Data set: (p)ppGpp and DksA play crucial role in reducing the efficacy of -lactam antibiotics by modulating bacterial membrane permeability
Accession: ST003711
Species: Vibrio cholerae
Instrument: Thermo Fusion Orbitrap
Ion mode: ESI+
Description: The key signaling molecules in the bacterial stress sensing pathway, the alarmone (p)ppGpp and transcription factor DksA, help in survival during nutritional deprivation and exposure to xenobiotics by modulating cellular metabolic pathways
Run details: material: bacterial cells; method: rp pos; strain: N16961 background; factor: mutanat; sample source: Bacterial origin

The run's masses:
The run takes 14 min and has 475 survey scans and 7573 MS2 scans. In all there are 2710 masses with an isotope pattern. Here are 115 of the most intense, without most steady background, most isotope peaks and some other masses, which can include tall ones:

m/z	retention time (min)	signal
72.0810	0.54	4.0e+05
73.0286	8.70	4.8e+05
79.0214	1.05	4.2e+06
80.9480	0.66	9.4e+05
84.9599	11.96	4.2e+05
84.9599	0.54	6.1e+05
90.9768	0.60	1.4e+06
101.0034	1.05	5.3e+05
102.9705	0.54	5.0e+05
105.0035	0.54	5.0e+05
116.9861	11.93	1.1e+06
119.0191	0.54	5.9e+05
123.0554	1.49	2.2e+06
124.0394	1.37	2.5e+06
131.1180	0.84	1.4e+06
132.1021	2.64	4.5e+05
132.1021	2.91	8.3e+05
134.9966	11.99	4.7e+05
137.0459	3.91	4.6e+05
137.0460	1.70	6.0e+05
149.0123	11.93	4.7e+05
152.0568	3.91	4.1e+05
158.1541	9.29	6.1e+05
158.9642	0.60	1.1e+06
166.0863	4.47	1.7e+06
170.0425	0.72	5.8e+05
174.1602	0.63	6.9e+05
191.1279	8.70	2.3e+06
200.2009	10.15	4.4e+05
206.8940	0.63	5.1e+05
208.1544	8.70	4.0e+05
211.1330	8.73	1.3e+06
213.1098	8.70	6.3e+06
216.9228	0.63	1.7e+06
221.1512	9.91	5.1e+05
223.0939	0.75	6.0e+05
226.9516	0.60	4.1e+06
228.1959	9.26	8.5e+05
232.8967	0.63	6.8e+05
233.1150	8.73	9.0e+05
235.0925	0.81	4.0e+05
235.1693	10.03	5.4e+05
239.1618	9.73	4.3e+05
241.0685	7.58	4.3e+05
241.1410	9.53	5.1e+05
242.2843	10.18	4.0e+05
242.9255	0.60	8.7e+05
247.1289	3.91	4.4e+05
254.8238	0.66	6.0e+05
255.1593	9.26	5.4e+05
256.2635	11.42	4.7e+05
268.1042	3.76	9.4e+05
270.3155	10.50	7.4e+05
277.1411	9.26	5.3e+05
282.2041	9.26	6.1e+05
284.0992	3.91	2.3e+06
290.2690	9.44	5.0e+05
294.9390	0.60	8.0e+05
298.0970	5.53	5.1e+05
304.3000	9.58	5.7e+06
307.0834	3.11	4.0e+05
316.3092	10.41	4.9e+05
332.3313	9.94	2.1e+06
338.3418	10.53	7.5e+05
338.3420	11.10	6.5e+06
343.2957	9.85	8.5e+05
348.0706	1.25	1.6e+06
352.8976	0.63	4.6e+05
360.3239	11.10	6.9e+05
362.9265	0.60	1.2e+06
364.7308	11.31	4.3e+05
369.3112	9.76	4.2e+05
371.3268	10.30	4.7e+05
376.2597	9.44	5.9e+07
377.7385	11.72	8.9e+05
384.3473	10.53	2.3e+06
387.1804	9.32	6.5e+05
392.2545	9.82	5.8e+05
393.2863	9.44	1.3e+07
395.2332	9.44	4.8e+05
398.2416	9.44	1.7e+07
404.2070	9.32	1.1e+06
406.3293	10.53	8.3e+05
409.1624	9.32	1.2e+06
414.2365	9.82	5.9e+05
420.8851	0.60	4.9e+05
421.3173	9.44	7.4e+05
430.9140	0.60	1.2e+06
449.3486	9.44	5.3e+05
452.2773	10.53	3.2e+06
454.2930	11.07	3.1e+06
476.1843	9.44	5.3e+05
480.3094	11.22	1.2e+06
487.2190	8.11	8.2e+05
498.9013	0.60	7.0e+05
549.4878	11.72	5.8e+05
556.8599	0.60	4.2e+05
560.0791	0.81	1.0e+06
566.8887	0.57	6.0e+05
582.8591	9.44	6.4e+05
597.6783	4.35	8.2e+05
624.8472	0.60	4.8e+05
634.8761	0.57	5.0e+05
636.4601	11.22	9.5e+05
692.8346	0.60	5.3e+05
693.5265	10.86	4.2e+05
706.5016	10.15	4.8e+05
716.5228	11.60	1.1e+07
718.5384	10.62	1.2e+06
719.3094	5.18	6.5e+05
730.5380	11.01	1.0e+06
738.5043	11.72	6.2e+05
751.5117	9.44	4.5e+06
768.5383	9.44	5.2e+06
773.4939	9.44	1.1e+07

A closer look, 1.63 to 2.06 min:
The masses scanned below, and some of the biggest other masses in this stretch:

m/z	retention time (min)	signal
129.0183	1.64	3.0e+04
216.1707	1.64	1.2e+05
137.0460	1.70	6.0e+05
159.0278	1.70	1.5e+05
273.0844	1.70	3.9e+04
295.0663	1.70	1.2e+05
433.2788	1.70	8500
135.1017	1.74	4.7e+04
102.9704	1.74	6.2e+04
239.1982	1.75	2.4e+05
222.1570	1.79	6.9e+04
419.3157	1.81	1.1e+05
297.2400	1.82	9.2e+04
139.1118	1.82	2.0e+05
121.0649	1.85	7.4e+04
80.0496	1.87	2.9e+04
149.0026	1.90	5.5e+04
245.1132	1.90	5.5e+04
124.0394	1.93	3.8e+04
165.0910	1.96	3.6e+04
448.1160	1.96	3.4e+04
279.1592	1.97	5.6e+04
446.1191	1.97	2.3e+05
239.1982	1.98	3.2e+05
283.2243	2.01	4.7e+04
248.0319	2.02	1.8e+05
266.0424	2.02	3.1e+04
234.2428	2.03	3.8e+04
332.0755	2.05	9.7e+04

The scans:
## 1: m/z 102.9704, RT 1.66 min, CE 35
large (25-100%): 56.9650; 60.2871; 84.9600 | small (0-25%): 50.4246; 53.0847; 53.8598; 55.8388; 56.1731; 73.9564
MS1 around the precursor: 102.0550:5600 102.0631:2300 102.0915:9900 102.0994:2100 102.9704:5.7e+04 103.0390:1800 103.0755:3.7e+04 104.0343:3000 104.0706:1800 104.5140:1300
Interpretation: Likely inorganic or metal-containing ion. A better scan would help confirm this. Estimated probability 0.78.

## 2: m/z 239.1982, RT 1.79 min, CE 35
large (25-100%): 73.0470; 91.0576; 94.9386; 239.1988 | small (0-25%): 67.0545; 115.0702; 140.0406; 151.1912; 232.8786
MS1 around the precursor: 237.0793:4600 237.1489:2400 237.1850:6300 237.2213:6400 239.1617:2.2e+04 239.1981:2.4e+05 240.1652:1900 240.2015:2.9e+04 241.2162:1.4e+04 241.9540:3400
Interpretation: Likely siloxane background ion. A better scan would help confirm this. Estimated probability 0.93.

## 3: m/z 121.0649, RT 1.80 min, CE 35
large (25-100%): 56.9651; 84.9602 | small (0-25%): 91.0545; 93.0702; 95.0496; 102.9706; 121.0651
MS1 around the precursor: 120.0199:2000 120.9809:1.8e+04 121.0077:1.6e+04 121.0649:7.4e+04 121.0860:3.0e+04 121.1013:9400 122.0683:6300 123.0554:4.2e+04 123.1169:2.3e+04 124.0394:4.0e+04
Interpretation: The ion is C8H9O+. Possibly formed in the source. Much of the strong signal is not assigned to this ion.

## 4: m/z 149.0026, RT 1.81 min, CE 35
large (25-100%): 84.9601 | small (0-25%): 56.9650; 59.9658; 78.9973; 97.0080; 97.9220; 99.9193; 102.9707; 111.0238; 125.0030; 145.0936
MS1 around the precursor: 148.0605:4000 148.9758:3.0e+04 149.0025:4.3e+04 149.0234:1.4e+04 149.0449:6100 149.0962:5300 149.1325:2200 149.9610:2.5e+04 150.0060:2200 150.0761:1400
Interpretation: Likely calcium adduct ion: CaC5H5N2O+. Estimated probability 0.70. The spectrum may be mixed.

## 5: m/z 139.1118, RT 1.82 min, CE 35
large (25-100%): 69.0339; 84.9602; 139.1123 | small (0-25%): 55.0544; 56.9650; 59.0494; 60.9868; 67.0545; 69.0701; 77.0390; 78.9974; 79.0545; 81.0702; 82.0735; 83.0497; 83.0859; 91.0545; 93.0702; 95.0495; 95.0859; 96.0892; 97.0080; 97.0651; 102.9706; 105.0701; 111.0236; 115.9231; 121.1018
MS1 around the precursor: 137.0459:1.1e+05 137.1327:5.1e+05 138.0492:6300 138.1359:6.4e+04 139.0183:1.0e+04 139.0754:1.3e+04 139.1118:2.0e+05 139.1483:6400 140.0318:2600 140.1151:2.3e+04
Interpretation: C9H15O+; most likely C9H14O as [M+H]+. No structure assigned. Estimated probability 0.84. Likely class: Organooxygen compounds.
Fragment ions:
  55.0544 C4H7+
  67.0545 C5H7+
  69.0339 C4H5O+
  69.0701 C5H9+
  79.0545 C6H7+
  81.0702 C6H9+
  83.0497 C5H7O+
  91.0545 C7H7+
  93.0702 C7H9+
  95.0495 C6H7O+
  95.0859 C7H11+
  97.0651 C6H9O+
  121.1018 C9H13+
  139.1123 C9H15O+ precursor
Candidates for C9H14O [M+H]+, with the chance of each:
  Isophorone, CC1=CC(=O)CC(C)(C)C1 (49%)
  3,4,5-trimethylcyclohex-2-en-1-one, CC1=CC(=O)CC(C)C1C (9%)
  3,5-dimethylcyclohept-2-en-1-one, CC1=CC(=O)CCC(C)C1 (5%)
  5-ethyl-3-methylcyclohex-2-en-1-one, CCC1CC(=O)C=C(C)C1 (5%)
  other (32%)

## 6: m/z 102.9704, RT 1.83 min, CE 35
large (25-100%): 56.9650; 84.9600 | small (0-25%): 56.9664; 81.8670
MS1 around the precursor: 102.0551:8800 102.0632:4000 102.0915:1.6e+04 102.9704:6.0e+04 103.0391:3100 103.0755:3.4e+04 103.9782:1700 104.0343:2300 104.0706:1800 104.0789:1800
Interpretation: Likely inorganic or metal-containing ion. Estimated probability 0.65.

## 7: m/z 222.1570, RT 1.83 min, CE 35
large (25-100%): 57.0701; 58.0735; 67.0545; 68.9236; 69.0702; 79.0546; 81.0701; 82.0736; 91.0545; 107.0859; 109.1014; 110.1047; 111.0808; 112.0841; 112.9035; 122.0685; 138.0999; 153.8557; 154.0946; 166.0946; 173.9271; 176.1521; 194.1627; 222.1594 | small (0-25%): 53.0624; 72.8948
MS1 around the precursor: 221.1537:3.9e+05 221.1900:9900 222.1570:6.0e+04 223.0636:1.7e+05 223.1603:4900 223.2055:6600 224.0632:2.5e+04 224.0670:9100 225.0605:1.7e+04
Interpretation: The ion is C14H21O2+. What was isolated is the M+1 isotope of that ion.

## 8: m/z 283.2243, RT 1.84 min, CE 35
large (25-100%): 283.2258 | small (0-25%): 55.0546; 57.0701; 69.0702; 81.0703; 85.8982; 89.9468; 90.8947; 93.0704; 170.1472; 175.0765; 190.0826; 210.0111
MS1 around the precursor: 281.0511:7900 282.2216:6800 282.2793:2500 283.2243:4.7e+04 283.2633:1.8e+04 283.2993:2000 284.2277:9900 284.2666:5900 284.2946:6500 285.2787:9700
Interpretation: The ion is C15H32NaO3+. Another ion of the same compound would help confirm this.

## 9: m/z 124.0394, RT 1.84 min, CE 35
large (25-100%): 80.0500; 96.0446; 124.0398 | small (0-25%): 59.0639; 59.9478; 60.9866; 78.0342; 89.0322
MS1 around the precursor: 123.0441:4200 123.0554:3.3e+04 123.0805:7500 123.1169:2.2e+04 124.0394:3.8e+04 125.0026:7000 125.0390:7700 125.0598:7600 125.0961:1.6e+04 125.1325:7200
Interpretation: [M+H]+ of C6H5NO2, probably nicotinic acid, O=C(O)c1cccnc1. Estimated probability 0.71. Likely class: Pyridines and derivatives.
Fragment ions:
  78.0342 C5H4N+
  80.0500 C5H6N+
  96.0446 C5H6NO+
  124.0398 C6H6NO2+ precursor
Candidates for C6H5NO2 [M+H]+, with the chance of each:
  nicotinic acid, O=C(O)c1cccnc1 (71%)
  Isonicotinic acid, O=C(O)c1ccncc1 (7%)
  1,4-dihydrofuro[3,4-b]pyrrol-6-one, O=C1OCc2cc[nH]c21 (3%)
  other (19%)

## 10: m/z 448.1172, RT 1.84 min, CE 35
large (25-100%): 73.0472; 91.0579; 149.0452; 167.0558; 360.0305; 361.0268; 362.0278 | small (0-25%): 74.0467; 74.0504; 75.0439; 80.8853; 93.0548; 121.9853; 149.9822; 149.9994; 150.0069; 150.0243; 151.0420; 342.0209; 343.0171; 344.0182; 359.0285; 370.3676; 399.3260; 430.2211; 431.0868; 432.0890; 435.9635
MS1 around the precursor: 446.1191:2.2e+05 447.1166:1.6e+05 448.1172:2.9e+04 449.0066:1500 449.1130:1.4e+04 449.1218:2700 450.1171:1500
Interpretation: Likely metal adduct ion. Estimated probability 0.89.

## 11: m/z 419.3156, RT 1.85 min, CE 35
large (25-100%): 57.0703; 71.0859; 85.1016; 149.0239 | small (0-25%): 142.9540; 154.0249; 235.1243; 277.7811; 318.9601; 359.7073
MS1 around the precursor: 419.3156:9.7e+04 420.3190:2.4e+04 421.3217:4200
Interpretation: Formula candidates: C26H43O4+ 0.82. If right, neutral C26H42O4, [M+H]+. If C26H43O4+: fragments: 149.0239 C8H5O3+, 85.1016 C6H13+, 71.0859 C5H11+, 57.0703 C4H9+.

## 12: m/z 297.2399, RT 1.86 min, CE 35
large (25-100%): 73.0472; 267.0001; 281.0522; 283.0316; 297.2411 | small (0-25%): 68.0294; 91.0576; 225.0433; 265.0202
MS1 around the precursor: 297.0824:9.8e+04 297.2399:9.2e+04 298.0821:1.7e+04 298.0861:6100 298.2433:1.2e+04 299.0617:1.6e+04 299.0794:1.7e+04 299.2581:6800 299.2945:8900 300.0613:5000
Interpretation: The ion is C16H34NaO3+. Another ion of the same compound would help confirm this. Much of the strong signal is not assigned to this ion. The spectrum may be mixed.

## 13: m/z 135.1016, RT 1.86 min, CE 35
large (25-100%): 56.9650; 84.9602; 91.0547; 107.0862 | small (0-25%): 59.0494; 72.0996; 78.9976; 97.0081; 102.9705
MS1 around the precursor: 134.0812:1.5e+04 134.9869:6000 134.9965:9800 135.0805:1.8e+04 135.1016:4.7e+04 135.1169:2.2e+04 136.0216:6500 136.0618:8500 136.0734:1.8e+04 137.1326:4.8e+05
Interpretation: Best ion formula, uncertain: C6H15O3+. Much of the strong signal is not assigned to this ion. The spectrum may be mixed.

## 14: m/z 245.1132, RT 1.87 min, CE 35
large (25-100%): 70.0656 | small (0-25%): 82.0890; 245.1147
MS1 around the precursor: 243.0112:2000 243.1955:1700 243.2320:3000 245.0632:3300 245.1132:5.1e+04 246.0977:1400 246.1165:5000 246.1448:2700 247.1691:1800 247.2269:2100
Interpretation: Best ion formula, uncertain: C10H17N2O5+. Estimated probability 0.68. Likely class: Carboxylic acids and derivatives.
Fragment ions:
  70.0656 C4H8N+
  245.1147 C10H17N2O5+ precursor
Candidates for C10H16N2O5 [M+H]+, with the chance of each:
  Prolylglutamic acid, O=C(O)CCC(NC(=O)C1CCCN1)C(=O)O (33%)
  other (67%)

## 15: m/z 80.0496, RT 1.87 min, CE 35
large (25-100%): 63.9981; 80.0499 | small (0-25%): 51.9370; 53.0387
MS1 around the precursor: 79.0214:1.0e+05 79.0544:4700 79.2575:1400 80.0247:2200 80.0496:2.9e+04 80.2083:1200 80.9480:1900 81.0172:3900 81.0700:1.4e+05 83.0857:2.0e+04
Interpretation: Best ion formula, uncertain: C5H6N+. Possibly formed in the source.

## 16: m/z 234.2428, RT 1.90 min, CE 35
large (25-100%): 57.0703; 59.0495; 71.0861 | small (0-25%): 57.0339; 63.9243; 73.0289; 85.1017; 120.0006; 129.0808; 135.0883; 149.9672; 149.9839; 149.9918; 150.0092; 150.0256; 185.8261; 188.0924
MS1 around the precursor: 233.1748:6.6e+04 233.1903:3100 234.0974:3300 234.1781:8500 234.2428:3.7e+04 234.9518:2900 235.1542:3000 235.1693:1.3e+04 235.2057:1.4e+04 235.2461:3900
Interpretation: C13H32NO2+; most likely C13H28O2 as [M+NH4]+. No structure assigned. Estimated probability 0.91. Likely class: Organooxygen compounds.
Fragment ions:
  57.0339 C3H5O+
  57.0703 C4H9+
  59.0495 C3H7O+
  71.0861 C5H11+
  85.1017 C6H13+

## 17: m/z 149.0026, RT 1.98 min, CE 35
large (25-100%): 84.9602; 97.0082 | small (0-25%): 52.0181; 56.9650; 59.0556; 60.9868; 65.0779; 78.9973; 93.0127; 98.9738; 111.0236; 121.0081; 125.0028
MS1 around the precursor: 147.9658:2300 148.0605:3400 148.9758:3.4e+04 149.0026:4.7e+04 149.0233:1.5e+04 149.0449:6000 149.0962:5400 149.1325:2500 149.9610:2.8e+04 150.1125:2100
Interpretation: Likely calcium adduct ion: CaC5H5N2O+. Estimated probability 0.70. The spectrum may be mixed.

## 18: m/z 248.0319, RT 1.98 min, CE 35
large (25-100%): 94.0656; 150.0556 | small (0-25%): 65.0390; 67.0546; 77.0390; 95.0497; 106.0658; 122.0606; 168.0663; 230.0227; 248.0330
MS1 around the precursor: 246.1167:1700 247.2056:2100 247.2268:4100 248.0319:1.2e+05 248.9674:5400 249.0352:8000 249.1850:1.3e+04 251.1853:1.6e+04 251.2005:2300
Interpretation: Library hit: Pyridoxal 5'-phosphate; C8H10NO6P; [M+H]+; Cc1ncc(COP(=O)(O)O)c(C=O)c1O. Class: Pyridines and derivatives.
Fragment ions:
  65.0390 C5H5+
  67.0546 C5H7+
  94.0656 C6H8N+
  95.0497 C6H7O+
  106.0658 C7H8N+
  122.0606 C7H8NO+
  150.0556 C8H8NO2+ (*Cc1cnc(C)c(O)c1C=O)
  168.0663 C8H10NO3+ (*OCc1cnc(C)c(O)c1C=O)
  230.0227 C8H9NO5P+
  248.0330 C8H11NO6P+ precursor

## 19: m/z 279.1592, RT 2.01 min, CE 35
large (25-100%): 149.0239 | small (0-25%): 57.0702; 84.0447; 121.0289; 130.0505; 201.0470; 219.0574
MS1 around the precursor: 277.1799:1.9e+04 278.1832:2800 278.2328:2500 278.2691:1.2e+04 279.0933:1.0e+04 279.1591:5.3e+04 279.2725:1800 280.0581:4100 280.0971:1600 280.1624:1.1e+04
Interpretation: Likely Dibutyl phthalate, CCCCOC(=O)c1ccccc1C(=O)OCCCC or a close isomer (C16H22O4, [M+H]+). Estimated probability 0.74. Likely class: Benzene and substituted derivatives. A better scan would help confirm this.
Fragment ions:
  57.0702 C4H9+
  149.0239 C8H5O3+

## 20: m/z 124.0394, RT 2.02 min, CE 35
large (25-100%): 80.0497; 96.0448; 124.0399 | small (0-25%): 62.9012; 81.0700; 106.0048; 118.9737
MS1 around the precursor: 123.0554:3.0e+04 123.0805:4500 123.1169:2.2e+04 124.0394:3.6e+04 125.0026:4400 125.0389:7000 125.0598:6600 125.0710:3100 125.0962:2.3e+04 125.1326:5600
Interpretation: [M+H]+ of C6H5NO2, probably nicotinic acid, O=C(O)c1cccnc1. Estimated probability 0.71. Likely class: Pyridines and derivatives.
Fragment ions:
  80.0497 C5H6N+
  96.0448 C5H6NO+
  124.0399 C6H6NO2+ precursor
Candidates for C6H5NO2 [M+H]+, with the chance of each:
  nicotinic acid, O=C(O)c1cccnc1 (71%)
  Isonicotinic acid, O=C(O)c1ccncc1 (7%)
  1,4-dihydrofuro[3,4-b]pyrrol-6-one, O=C1OCc2cc[nH]c21 (3%)
  other (19%)

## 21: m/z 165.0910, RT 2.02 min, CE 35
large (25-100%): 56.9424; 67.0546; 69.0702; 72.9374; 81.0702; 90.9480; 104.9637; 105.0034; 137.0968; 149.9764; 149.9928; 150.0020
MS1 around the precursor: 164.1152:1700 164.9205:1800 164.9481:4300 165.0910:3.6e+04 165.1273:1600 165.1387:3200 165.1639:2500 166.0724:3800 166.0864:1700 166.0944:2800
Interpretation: Best ion formula, uncertain: C10H13O2+. Much of the strong signal is not assigned to this ion.

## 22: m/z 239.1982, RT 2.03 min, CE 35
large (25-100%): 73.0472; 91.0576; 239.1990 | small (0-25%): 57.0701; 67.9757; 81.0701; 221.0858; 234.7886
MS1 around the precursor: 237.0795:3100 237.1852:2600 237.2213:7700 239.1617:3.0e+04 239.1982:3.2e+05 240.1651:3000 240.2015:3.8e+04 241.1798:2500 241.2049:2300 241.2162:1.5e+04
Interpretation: Likely siloxane background ion. Estimated probability 0.95.

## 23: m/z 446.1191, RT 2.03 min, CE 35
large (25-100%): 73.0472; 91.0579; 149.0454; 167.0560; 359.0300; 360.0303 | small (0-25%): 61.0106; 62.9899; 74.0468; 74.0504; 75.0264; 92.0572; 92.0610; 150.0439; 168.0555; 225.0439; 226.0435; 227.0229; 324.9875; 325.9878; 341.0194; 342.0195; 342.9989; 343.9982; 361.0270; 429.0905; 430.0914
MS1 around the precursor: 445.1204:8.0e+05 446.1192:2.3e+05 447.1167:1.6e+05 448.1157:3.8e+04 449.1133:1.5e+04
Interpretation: Likely siloxane background ion. Estimated probability 0.95.

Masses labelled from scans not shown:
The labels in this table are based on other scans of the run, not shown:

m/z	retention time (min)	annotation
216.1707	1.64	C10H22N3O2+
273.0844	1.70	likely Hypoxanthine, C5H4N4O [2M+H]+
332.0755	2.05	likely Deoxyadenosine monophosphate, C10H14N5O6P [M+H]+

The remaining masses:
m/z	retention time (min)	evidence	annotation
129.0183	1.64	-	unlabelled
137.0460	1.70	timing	probably [M+H]+ of the molecule that gives 273.0844 (likely Hypoxanthine)
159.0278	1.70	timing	probably [M+Na]+ of the molecule that gives 273.0844 (likely Hypoxanthine)
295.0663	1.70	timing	probably [2M+Na]+ of the molecule that gives 273.0844 (likely Hypoxanthine)
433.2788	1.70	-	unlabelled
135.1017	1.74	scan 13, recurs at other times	tentatively C6H15O3+ (the spectrum may be mixed) (perhaps background, or a peak's tail)
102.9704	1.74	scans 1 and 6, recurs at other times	probably an inorganic or metal-containing ion (perhaps background, or a peak's tail)
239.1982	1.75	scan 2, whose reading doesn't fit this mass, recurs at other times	unlabelled (perhaps background, or a peak's tail)
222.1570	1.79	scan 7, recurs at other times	perhaps an isotope peak of C14H21O2+ (perhaps background, or a peak's tail)
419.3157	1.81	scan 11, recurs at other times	unlabelled (perhaps background, or a peak's tail)
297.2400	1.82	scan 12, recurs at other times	probably C16H34NaO3+ (the spectrum may be mixed) (perhaps background, or a peak's tail)
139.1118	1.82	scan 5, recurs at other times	probably C9H14O [M+H]+ (perhaps background, or a peak's tail)
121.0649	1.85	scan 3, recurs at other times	probably C8H9O+ (the spectrum may be mixed) (perhaps background, or a peak's tail)
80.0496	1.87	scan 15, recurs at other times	tentatively C5H6N+ (perhaps background, or a peak's tail)
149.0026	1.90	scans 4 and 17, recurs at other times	probably a calcium adduct ion (perhaps background, or a peak's tail)
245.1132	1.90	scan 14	tentatively C10H17N2O5+
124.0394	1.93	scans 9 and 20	likely nicotinic acid, C6H5NO2 [M+H]+
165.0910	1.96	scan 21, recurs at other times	tentatively C10H13O2+ (the spectrum may be mixed) (perhaps background, or a peak's tail)
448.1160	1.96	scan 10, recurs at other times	probably a metal adduct ion (perhaps background, or a peak's tail)
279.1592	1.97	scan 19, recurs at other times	likely Dibutyl phthalate or an isomer, C16H22O4 [M+H]+, usually a lab contaminant (perhaps background, or a peak's tail)
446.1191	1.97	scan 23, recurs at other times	probably a siloxane background ion (perhaps background, or a peak's tail)
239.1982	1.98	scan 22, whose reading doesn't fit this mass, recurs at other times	unlabelled (perhaps background, or a peak's tail)
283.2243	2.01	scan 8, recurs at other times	probably C15H32NaO3+ (perhaps background, or a peak's tail)
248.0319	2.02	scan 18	putatively Pyridoxal 5'-phosphate, C8H10NO6P [M+H]+
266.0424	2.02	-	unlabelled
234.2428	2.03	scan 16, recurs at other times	probably C13H28O2 [M+NH4]+ (perhaps background, or a peak's tail)

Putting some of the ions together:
- At 1.70 min, 4 masses probably come from one molecule, likely Hypoxanthine (C5H4N4O): 273.0844 [2M+H]+, 137.0460 [M+H]+, 159.0278 [M+Na]+ and 295.0663 [2M+Na]+.